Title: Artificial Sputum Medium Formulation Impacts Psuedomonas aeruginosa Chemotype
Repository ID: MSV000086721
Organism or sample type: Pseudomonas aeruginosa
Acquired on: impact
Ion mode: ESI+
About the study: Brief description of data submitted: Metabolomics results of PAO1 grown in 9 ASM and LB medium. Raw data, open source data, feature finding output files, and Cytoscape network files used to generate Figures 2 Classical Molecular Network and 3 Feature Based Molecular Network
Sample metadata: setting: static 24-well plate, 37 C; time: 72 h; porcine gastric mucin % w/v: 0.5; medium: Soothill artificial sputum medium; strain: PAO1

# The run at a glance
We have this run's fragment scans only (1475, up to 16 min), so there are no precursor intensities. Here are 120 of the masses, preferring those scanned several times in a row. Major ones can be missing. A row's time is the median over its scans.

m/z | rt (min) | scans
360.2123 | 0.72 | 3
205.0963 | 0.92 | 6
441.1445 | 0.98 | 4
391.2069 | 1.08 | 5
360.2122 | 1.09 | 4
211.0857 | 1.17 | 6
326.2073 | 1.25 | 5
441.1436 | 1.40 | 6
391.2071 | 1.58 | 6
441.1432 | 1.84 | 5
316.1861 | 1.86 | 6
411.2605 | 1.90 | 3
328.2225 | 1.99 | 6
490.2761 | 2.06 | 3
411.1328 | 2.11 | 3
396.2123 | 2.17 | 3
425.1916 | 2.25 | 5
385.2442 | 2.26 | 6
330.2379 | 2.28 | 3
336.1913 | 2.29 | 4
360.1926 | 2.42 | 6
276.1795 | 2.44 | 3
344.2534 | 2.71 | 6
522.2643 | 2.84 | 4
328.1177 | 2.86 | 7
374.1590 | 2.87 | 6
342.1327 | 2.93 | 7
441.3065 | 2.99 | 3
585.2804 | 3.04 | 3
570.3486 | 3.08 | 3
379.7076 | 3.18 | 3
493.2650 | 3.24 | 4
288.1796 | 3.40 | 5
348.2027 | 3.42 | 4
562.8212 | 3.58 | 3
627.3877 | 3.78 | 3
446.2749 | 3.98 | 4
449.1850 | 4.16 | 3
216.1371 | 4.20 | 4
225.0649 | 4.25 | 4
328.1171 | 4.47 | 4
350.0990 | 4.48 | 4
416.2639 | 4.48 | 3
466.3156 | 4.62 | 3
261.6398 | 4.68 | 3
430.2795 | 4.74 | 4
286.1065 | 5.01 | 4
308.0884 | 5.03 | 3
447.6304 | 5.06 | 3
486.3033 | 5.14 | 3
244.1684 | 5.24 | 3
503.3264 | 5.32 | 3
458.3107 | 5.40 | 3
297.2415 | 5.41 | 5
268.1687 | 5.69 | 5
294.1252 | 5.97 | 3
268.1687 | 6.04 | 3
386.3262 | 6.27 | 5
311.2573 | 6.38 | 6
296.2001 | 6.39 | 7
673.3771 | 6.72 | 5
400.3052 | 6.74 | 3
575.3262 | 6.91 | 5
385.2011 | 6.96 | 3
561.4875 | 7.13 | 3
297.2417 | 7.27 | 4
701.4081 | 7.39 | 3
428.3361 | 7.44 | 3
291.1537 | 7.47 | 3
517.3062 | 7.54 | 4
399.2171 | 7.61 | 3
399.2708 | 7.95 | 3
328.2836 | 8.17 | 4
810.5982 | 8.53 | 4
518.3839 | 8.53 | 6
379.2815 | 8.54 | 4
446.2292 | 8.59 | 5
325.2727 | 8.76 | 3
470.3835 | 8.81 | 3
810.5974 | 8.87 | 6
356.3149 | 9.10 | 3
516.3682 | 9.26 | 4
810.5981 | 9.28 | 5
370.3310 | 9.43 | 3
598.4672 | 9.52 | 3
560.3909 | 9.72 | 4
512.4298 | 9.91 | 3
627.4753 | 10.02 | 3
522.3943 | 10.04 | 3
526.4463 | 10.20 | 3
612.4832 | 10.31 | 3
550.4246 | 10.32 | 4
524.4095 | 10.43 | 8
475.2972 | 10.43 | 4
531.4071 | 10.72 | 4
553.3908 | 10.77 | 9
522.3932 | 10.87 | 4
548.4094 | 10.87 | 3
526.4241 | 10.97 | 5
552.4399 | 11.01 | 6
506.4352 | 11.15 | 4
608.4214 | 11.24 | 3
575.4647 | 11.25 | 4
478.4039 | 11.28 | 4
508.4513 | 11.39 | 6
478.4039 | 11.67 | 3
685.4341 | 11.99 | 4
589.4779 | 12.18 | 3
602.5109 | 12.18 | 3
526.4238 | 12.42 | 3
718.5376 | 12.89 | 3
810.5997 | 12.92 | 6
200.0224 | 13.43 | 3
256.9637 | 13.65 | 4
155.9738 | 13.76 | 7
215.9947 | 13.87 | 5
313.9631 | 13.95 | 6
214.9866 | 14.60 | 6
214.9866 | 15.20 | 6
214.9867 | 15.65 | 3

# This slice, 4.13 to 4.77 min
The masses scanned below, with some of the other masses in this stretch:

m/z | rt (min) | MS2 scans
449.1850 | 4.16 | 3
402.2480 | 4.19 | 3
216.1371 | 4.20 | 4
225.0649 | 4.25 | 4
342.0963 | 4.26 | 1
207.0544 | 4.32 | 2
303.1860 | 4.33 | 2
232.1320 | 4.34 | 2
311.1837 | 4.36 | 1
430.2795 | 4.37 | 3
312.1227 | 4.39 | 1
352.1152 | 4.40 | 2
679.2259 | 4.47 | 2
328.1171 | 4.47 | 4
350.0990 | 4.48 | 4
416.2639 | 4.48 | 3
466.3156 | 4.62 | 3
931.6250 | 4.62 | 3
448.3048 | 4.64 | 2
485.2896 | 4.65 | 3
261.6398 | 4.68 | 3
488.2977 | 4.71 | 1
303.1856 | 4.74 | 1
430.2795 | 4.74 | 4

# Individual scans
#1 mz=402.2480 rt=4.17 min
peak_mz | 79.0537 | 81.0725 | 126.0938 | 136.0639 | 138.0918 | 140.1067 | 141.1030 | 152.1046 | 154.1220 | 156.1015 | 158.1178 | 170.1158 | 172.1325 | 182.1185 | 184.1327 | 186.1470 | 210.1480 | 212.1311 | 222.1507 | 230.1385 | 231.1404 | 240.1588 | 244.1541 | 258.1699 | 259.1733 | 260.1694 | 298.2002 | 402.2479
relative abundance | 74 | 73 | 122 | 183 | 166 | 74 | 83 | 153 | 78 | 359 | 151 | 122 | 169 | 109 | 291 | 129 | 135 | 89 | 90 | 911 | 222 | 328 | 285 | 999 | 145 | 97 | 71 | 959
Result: By mass alone: 158.1178 C8H16NO2+, 138.0918 C8H12NO+, 79.0537 C6H7+. No formula scored well. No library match.

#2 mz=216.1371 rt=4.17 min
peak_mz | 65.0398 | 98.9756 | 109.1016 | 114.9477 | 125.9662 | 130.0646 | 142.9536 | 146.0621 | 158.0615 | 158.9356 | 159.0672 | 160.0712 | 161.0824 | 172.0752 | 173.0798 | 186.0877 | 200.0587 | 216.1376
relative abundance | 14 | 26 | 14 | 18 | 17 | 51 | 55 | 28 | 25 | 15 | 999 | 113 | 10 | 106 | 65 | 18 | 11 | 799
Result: [M+H]+ of C14H17NO; best candidate, uncertain: Pseudane V, CCCCCc1cc(=O)c2ccccc2[nH]1. A better scan would help confirm this.
Annotated peaks: m/z 130.0646 C9H8N+ (C5H10O lost) | m/z 159.0672 C10H9NO+• | m/z 172.0752 C11H10NO+ (C3H8 lost) | m/z 216.1376 precursor
Ranked candidates for C14H17NO [M+H]+: Pseudane V, CCCCCc1cc(=O)c2ccccc2[nH]1 55% | 2-isopentylquinoline-4-one, CC(C)CCc1cc(=O)c2ccccc2[nH]1 7% | none of these 38%

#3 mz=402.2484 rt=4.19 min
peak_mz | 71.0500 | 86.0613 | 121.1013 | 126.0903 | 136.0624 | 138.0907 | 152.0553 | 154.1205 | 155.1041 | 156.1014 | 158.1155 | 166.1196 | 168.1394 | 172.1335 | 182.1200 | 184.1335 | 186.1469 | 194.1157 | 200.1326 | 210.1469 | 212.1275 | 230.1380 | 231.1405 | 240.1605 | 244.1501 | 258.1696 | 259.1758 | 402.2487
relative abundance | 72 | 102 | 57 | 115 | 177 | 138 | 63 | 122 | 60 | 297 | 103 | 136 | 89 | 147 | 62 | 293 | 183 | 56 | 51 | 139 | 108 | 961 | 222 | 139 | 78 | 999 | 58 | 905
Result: By mass alone: 172.1335 C9H18NO2+, 121.1013 C9H13+, 71.0500 C4H7O+. No formula scored well. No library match.

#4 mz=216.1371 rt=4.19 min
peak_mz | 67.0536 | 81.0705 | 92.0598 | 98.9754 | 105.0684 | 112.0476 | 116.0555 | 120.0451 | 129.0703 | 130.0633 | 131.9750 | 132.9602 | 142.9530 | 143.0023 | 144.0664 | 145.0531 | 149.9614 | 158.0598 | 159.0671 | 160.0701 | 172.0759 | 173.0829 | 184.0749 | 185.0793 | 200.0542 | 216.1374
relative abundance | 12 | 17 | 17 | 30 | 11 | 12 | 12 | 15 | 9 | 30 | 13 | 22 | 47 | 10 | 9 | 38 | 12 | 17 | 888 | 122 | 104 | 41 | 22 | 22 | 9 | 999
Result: [M+H]+ of C14H17NO; best candidate, uncertain: Pseudane V, CCCCCc1cc(=O)c2ccccc2[nH]1. Class: Quinolines and derivatives. A better scan would help confirm this.
Annotated peaks: m/z 159.0671 C10H9NO+• | m/z 172.0759 C11H10NO+ (C3H8 lost) | m/z 216.1374 precursor
Ranked candidates for C14H17NO [M+H]+: Pseudane V, CCCCCc1cc(=O)c2ccccc2[nH]1 55% | 2-isopentylquinoline-4-one, CC(C)CCc1cc(=O)c2ccccc2[nH]1 7% | none of these 38%

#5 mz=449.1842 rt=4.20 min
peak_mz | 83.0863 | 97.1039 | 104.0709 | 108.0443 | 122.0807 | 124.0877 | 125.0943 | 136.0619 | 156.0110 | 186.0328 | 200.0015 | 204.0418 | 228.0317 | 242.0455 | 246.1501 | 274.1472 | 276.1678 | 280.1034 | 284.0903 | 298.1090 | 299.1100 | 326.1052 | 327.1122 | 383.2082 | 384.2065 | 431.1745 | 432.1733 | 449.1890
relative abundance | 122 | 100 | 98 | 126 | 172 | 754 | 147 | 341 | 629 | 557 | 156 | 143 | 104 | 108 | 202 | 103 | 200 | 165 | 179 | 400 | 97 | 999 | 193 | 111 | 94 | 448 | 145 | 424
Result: C21H29N4O5S+; most likely C21H28N4O5S as [M+H]+. No structure assigned. Class: Benzene and substituted derivatives.
Annotated peaks: m/z 83.0863 C6H11+ | m/z 104.0709 C4H10NO2+ | m/z 108.0443 C6H6NO+ | m/z 122.0807 C4H12NO3+ | m/z 136.0619 C7H8N2O+• | m/z 156.0110 C6H6NO2S+ | m/z 200.0015 C7H6NO4S+ | m/z 204.0418 C6H10N3O3S+ | m/z 228.0317 C9H10NO4S+ | m/z 242.0455 C13H8NO4+ | m/z 274.1472 C13H24NO3S+ (C8H5N3O2 lost) | m/z 284.0903 C16H14NO4+ (C5H15N3OS lost) | m/z 298.1090 C14H20NO4S+ (C7H9N3O lost) | m/z 326.1052 C15H20NO5S+ (C6H9N3 lost) | m/z 327.1122 C13H19N4O4S+ (C8H10O lost) | m/z 383.2082 C21H27N4O3+ (H2O2S lost) | m/z 431.1745 C21H27N4O4S+ (H2O lost) | m/z 449.1890 precursor
Ranked candidates for C21H28N4O5S [M+H]+: Cc1cc(C)nc(NS(=O)(=O)c2ccc(NC(=O)CCCCCCCC(=O)O)cc2)n1 (in silico) 20% | none of these 80%

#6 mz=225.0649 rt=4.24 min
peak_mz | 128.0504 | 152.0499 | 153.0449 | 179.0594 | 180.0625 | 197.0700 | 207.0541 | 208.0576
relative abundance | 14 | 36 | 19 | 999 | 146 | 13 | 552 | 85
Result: Neutral formula C13H8N2O2 ([M+H]+); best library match phenazine-1-carboxylic acid, SMILES O=C(O)c1cccc2nc3ccccc3nc12.
Annotated peaks: m/z 152.0499 C11H6N+ (C2H3NO2 lost) | m/z 179.0594 C12H7N2+ (CH2O2 lost) | m/z 197.0700 C12H9N2O+ (CO lost) | m/z 207.0541 C13H7N2O+ (H2O lost)

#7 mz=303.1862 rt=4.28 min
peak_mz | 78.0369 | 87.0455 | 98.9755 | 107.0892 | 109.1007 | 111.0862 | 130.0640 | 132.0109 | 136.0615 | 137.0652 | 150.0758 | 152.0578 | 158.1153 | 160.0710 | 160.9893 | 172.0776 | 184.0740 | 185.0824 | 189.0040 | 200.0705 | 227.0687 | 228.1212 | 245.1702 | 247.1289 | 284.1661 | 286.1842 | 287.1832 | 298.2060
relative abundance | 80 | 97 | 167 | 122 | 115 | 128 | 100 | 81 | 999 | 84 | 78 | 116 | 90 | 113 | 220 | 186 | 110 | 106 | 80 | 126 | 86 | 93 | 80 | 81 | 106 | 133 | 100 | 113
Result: By mass alone: 109.1007 C8H13+. No formula scored well. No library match.

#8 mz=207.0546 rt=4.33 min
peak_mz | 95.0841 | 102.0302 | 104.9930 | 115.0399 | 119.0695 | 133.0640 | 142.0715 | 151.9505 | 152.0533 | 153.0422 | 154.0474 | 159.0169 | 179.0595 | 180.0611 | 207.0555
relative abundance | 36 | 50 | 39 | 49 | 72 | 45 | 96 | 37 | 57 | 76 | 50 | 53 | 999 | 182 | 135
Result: Comes out with scan 6, and together they fit one molecule, C13H8N2O2, as [M+H]+ there and [M+H-H2O]+ here. [M+H-H2O]+ of C13H8N2O2; best candidate, uncertain: phenazine-1-carboxylic acid, O=C(O)c1cccc2nc3ccccc3nc12. A better scan would help confirm this.
Annotated peaks: m/z 179.0595 C12H7N2+ (CO lost) | m/z 207.0555 precursor
Ranked candidates for C13H8N2O2 [M+H-H2O]+: phenazine-1-carboxylic acid, O=C(O)c1cccc2nc3ccccc3nc12 63% | phenazin-1-yl formate, O=COc1cccc2nc3ccccc3nc12 9% | none of these 28%

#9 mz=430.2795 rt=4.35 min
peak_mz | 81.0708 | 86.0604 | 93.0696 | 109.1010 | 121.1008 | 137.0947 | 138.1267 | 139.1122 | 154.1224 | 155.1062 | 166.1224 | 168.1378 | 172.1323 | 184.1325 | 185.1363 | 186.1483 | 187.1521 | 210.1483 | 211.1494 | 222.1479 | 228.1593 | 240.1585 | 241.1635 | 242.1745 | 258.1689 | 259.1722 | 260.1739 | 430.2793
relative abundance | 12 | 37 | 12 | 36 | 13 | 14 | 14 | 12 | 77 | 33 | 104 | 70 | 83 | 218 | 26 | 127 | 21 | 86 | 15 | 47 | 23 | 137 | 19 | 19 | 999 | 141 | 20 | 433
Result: Candidate ion formulas, none certain: C22H40NO7+ 0.36. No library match.

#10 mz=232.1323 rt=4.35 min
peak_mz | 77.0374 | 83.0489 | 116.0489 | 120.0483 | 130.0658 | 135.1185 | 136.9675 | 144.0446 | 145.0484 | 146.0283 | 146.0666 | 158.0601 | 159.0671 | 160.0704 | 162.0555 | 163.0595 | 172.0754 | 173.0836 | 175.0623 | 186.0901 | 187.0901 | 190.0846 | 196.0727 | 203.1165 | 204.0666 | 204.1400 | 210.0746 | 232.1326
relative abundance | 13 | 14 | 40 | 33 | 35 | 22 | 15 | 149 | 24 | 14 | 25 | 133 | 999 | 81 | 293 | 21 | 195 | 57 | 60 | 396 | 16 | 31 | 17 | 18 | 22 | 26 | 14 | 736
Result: [M+H]+ of C14H17NO2; best candidate, uncertain: 1-hydroxy-2-pentylquinolin-4-one, CCCCCc1cc(=O)c2ccccc2n1O.
Annotated peaks: m/z 116.0489 C8H6N+ (C6H12O2 lost) | m/z 144.0446 C9H6NO+ (C5H12O lost) | m/z 158.0601 C10H8NO+ (C4H10O lost) | m/z 159.0671 C10H9NO+• | m/z 162.0555 C9H8NO2+ (C5H10 lost) | m/z 172.0754 C11H10NO+ (C3H8O lost) | m/z 186.0901 C12H12NO+ (C2H6O lost) | m/z 232.1326 precursor
Ranked candidates for C14H17NO2 [M+H]+: 1-hydroxy-2-pentylquinolin-4-one, CCCCCc1cc(=O)c2ccccc2n1O 58% | none of these 42%

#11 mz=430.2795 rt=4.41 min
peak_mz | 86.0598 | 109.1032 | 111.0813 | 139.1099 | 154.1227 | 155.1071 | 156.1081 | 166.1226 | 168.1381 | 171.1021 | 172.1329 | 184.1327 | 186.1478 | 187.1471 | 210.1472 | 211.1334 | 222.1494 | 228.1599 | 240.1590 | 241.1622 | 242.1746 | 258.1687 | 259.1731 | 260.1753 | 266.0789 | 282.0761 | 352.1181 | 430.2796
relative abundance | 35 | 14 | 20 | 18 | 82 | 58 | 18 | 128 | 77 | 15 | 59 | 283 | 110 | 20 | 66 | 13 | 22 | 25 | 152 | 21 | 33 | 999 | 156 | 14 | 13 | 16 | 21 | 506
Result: Candidate ion formulas, none certain: C22H40NO7+ 0.86. Top candidate: [M+H]+ of C22H39NO7. Under C22H40NO7+: assigned ions: 258.1687 C13H24NO4+, 240.1590 C13H22NO3+, 210.1472 C12H20NO2+, 186.1478 C10H20NO2+, 184.1327 C10H18NO2+, 172.1329 C9H18NO2+, 168.1381 C10H18NO+, 166.1226 C10H16NO+, 155.1071 C9H15O2+, 154.1227 C9H16NO+. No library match.

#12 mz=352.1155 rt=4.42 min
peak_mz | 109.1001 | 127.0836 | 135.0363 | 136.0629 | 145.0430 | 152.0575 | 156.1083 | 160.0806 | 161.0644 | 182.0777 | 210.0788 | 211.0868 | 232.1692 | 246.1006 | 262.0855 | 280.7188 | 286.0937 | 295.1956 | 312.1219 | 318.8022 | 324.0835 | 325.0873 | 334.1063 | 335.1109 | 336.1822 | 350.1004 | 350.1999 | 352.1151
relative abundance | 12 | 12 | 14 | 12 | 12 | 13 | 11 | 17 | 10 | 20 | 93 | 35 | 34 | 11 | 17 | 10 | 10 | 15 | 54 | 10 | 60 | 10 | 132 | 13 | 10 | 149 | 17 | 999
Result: Tentative composition C20H18NO5+. A better scan would help confirm this.

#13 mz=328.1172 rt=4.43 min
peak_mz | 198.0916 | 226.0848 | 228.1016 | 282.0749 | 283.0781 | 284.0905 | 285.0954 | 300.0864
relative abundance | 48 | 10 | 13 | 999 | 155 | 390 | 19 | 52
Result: C18H18NO5+; most likely C18H17NO5 as [M+H]+. No structure assigned.
Annotated peaks: m/z 198.0916 C13H12NO+ (C5H6O4 lost) | m/z 282.0749 C16H12NO4+ (C2H6O lost) | m/z 284.0905 C16H14NO4+ (C2H4O lost) | m/z 300.0864 C16H14NO5+ (C2H4 lost)

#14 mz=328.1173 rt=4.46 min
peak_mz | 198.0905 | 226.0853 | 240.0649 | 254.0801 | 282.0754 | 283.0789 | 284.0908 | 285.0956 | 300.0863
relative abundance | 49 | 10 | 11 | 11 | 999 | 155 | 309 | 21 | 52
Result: C18H18NO5+; most likely C18H17NO5 as [M+H]+. No structure assigned.
Annotated peaks: m/z 198.0905 C13H12NO+ (C5H6O4 lost) | m/z 282.0754 C16H12NO4+ (C2H6O lost) | m/z 284.0908 C16H14NO4+ (C2H4O lost) | m/z 300.0863 C16H14NO5+ (C2H4 lost)

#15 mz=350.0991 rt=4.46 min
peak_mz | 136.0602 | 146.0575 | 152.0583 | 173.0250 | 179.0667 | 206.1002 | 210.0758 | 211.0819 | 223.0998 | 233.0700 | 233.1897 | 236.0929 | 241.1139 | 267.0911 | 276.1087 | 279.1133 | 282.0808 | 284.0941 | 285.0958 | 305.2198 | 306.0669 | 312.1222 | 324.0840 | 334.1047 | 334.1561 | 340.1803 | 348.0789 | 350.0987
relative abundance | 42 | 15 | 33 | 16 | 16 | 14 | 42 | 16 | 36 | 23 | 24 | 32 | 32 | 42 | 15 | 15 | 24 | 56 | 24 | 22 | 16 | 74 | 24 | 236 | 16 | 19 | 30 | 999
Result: Elutes with scan 13, and together they fit one molecule, C18H17NO5, as [M+H]+ there and [M+Na]+ here. The ion is then C18H17NNaO5+.

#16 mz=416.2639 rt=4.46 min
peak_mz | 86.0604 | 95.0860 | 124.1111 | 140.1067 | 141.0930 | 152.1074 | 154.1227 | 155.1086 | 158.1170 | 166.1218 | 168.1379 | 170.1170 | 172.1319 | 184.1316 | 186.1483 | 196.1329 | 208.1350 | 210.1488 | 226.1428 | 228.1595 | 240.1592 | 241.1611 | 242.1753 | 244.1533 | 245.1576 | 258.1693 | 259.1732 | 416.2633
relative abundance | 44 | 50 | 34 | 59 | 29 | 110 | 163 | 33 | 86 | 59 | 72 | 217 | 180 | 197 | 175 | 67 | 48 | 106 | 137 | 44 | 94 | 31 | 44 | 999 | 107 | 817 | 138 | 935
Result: Candidate ion formulas, none certain: C21H38NO7+ 0.52. Under C21H38NO7+: assigned ions: 258.1693 C13H24NO4+, 244.1533 C12H22NO4+, 242.1753 C13H24NO3+, 240.1592 C13H22NO3+, 228.1595 C12H22NO3+, 226.1428 C12H20NO3+, 210.1488 C12H20NO2+, 196.1329 C11H18NO2+, 186.1483 C10H20NO2+, 184.1316 C10H18NO2+, 172.1319 C9H18NO2+, 170.1170 C9H16NO2+, 168.1379 C10H18NO+, 166.1218 C10H16NO+, 158.1170 C8H16NO2+, 154.1227 C9H16NO+, 152.1074 C9H14NO+, 95.0860 C7H11+. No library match.

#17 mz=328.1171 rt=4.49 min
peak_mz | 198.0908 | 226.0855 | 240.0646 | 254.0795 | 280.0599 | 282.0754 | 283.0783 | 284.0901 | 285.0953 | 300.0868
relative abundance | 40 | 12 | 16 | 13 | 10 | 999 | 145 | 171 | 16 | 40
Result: C18H18NO5+; most likely C18H17NO5 as [M+H]+. No structure assigned.
Annotated peaks: m/z 282.0754 C16H12NO4+ (C2H6O lost) | m/z 284.0901 C16H14NO4+ (C2H4O lost) | m/z 300.0868 C16H14NO5+ (C2H4 lost)

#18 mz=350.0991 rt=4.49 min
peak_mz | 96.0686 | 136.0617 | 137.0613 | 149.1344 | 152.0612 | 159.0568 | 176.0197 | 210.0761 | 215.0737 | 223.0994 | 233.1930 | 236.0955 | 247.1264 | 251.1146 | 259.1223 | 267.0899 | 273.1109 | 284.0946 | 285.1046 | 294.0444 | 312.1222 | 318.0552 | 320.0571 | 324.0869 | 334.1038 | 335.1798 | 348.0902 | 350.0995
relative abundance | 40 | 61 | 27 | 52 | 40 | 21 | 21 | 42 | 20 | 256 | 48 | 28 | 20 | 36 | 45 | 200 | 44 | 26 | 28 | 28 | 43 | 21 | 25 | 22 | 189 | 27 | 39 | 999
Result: Appears at about the same time as scan 13, and the two masses fit one molecule, C18H17NO5, as [M+H]+ there and [M+Na]+ here. That would make the ion C18H17NNaO5+.

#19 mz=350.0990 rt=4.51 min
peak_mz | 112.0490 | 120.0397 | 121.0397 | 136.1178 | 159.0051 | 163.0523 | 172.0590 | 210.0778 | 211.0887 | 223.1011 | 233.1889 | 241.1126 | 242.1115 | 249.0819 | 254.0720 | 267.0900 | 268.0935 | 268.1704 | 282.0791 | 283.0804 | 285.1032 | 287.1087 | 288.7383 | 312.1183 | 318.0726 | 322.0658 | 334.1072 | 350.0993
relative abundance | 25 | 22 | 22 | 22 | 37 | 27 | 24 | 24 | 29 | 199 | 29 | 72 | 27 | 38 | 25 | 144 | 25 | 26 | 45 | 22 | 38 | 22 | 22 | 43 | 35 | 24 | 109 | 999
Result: Comes out with scan 13, and together they fit one molecule, C18H17NO5, as [M+H]+ there and [M+Na]+ here. So this ion is probably C18H17NNaO5+.

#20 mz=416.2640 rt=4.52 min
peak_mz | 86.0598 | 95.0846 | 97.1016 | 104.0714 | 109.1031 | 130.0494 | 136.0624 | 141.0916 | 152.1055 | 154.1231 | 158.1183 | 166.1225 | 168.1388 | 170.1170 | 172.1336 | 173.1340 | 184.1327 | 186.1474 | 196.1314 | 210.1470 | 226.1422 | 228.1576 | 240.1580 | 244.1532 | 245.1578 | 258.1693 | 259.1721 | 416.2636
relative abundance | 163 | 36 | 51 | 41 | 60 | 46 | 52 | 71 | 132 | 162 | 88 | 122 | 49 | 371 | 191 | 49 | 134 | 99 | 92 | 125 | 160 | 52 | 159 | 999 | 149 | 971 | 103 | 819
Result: By mass alone: 172.1336 C9H18NO2+, 154.1231 C9H16NO+, 141.0916 C8H13O2+, 97.1016 C7H13+, 86.0598 C4H8NO+. Candidate ion formulas, none certain: C21H38NO7+ 0.32. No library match.

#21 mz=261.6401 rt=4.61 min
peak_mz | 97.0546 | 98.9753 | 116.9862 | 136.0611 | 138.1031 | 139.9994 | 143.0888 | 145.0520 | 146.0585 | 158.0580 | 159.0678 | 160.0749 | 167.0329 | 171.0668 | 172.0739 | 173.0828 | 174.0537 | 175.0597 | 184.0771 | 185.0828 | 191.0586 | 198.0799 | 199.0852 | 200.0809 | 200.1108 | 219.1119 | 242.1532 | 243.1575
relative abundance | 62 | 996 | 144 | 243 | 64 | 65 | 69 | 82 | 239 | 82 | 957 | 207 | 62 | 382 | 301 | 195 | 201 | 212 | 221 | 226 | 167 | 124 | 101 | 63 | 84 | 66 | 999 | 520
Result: Reads as inorganic or metal-containing ion. A better scan would help confirm this.

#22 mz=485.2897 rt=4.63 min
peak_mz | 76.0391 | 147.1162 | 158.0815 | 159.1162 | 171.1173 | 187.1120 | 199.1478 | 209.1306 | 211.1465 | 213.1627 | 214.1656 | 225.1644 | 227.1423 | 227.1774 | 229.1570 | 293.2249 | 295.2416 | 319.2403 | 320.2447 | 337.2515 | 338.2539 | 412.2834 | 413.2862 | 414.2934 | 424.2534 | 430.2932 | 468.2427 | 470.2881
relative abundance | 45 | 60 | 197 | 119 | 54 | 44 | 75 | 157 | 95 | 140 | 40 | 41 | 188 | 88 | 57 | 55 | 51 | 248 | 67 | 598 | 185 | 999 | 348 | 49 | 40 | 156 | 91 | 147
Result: By mass alone: 171.1173 C13H15+, 159.1162 C12H15+, 158.0815 C7H12NO3+, 147.1162 C11H15+. No formula scored well. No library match.

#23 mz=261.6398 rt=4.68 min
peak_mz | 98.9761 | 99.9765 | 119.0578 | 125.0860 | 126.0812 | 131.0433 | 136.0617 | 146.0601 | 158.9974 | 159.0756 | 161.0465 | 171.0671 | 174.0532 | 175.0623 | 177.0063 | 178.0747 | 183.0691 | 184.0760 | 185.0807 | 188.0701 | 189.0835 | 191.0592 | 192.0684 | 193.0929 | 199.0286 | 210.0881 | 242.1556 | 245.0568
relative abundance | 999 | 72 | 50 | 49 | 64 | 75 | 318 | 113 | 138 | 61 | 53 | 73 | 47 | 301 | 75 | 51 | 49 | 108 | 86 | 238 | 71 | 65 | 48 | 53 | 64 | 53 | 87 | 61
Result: Reads as inorganic or metal-containing ion. A better scan would help confirm this.

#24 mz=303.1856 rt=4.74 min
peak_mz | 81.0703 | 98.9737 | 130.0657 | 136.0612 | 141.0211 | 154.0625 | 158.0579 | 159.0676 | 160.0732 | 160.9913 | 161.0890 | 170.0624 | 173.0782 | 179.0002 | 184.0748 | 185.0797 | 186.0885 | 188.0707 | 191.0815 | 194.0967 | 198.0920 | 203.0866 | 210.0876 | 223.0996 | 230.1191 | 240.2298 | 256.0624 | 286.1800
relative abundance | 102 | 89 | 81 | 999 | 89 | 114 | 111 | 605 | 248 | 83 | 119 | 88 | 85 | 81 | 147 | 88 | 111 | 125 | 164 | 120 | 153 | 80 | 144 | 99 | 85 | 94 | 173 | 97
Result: By mass alone: 130.0657 C9H8N+, 81.0703 C6H9+. No formula scored well. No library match.

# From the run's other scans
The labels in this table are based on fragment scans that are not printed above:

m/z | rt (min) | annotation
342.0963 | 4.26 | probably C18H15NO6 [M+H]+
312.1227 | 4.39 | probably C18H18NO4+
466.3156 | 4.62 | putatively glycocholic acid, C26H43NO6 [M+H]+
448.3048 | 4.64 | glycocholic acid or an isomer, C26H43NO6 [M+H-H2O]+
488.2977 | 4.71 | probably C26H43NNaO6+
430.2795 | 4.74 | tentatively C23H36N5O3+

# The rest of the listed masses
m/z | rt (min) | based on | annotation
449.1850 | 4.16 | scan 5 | probably C21H28N4O5S [M+H]+
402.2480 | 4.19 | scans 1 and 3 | unknown
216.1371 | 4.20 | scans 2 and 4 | tentatively Pseudane V, C14H17NO [M+H]+
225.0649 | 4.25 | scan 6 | putatively phenazine-1-carboxylic acid, C13H8N2O2 [M+H]+
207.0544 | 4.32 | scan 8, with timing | probably [M+H-H2O]+ of the molecule that gives 225.0649 (putatively phenazine-1-carboxylic acid)
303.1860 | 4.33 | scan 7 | unknown
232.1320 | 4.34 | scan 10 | tentatively 1-hydroxy-2-pentylquinolin-4-one, C14H17NO2 [M+H]+
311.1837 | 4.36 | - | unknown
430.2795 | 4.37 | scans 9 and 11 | unknown
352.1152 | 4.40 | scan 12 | tentatively C20H18NO5+
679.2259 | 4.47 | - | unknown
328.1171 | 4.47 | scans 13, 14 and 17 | probably C18H17NO5 [M+H]+
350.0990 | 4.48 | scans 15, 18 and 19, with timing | probably [M+Na]+ of the molecule that gives 328.1171 (C18H17NO5)
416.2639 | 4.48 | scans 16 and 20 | unknown
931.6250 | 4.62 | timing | probably [2M+H]+ of the molecule that gives 466.3156 (putatively glycocholic acid)
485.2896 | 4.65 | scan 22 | unknown
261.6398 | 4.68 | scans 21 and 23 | probably an inorganic or metal-containing ion
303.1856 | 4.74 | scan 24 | unknown

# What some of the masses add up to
- At 4.25 min, 2 masses probably come from one molecule, putatively phenazine-1-carboxylic acid (C13H8N2O2): 225.0649 [M+H]+ and 207.0544 [M+H-H2O]+.
- At 4.47 min, 2 masses probably come from one molecule, C18H17NO5: 328.1171 [M+H]+ and 350.0990 [M+Na]+.
- At 4.62 min, 2 masses probably come from one molecule, putatively glycocholic acid (C26H43NO6): 466.3156 [M+H]+ and 931.6250 [2M+H]+.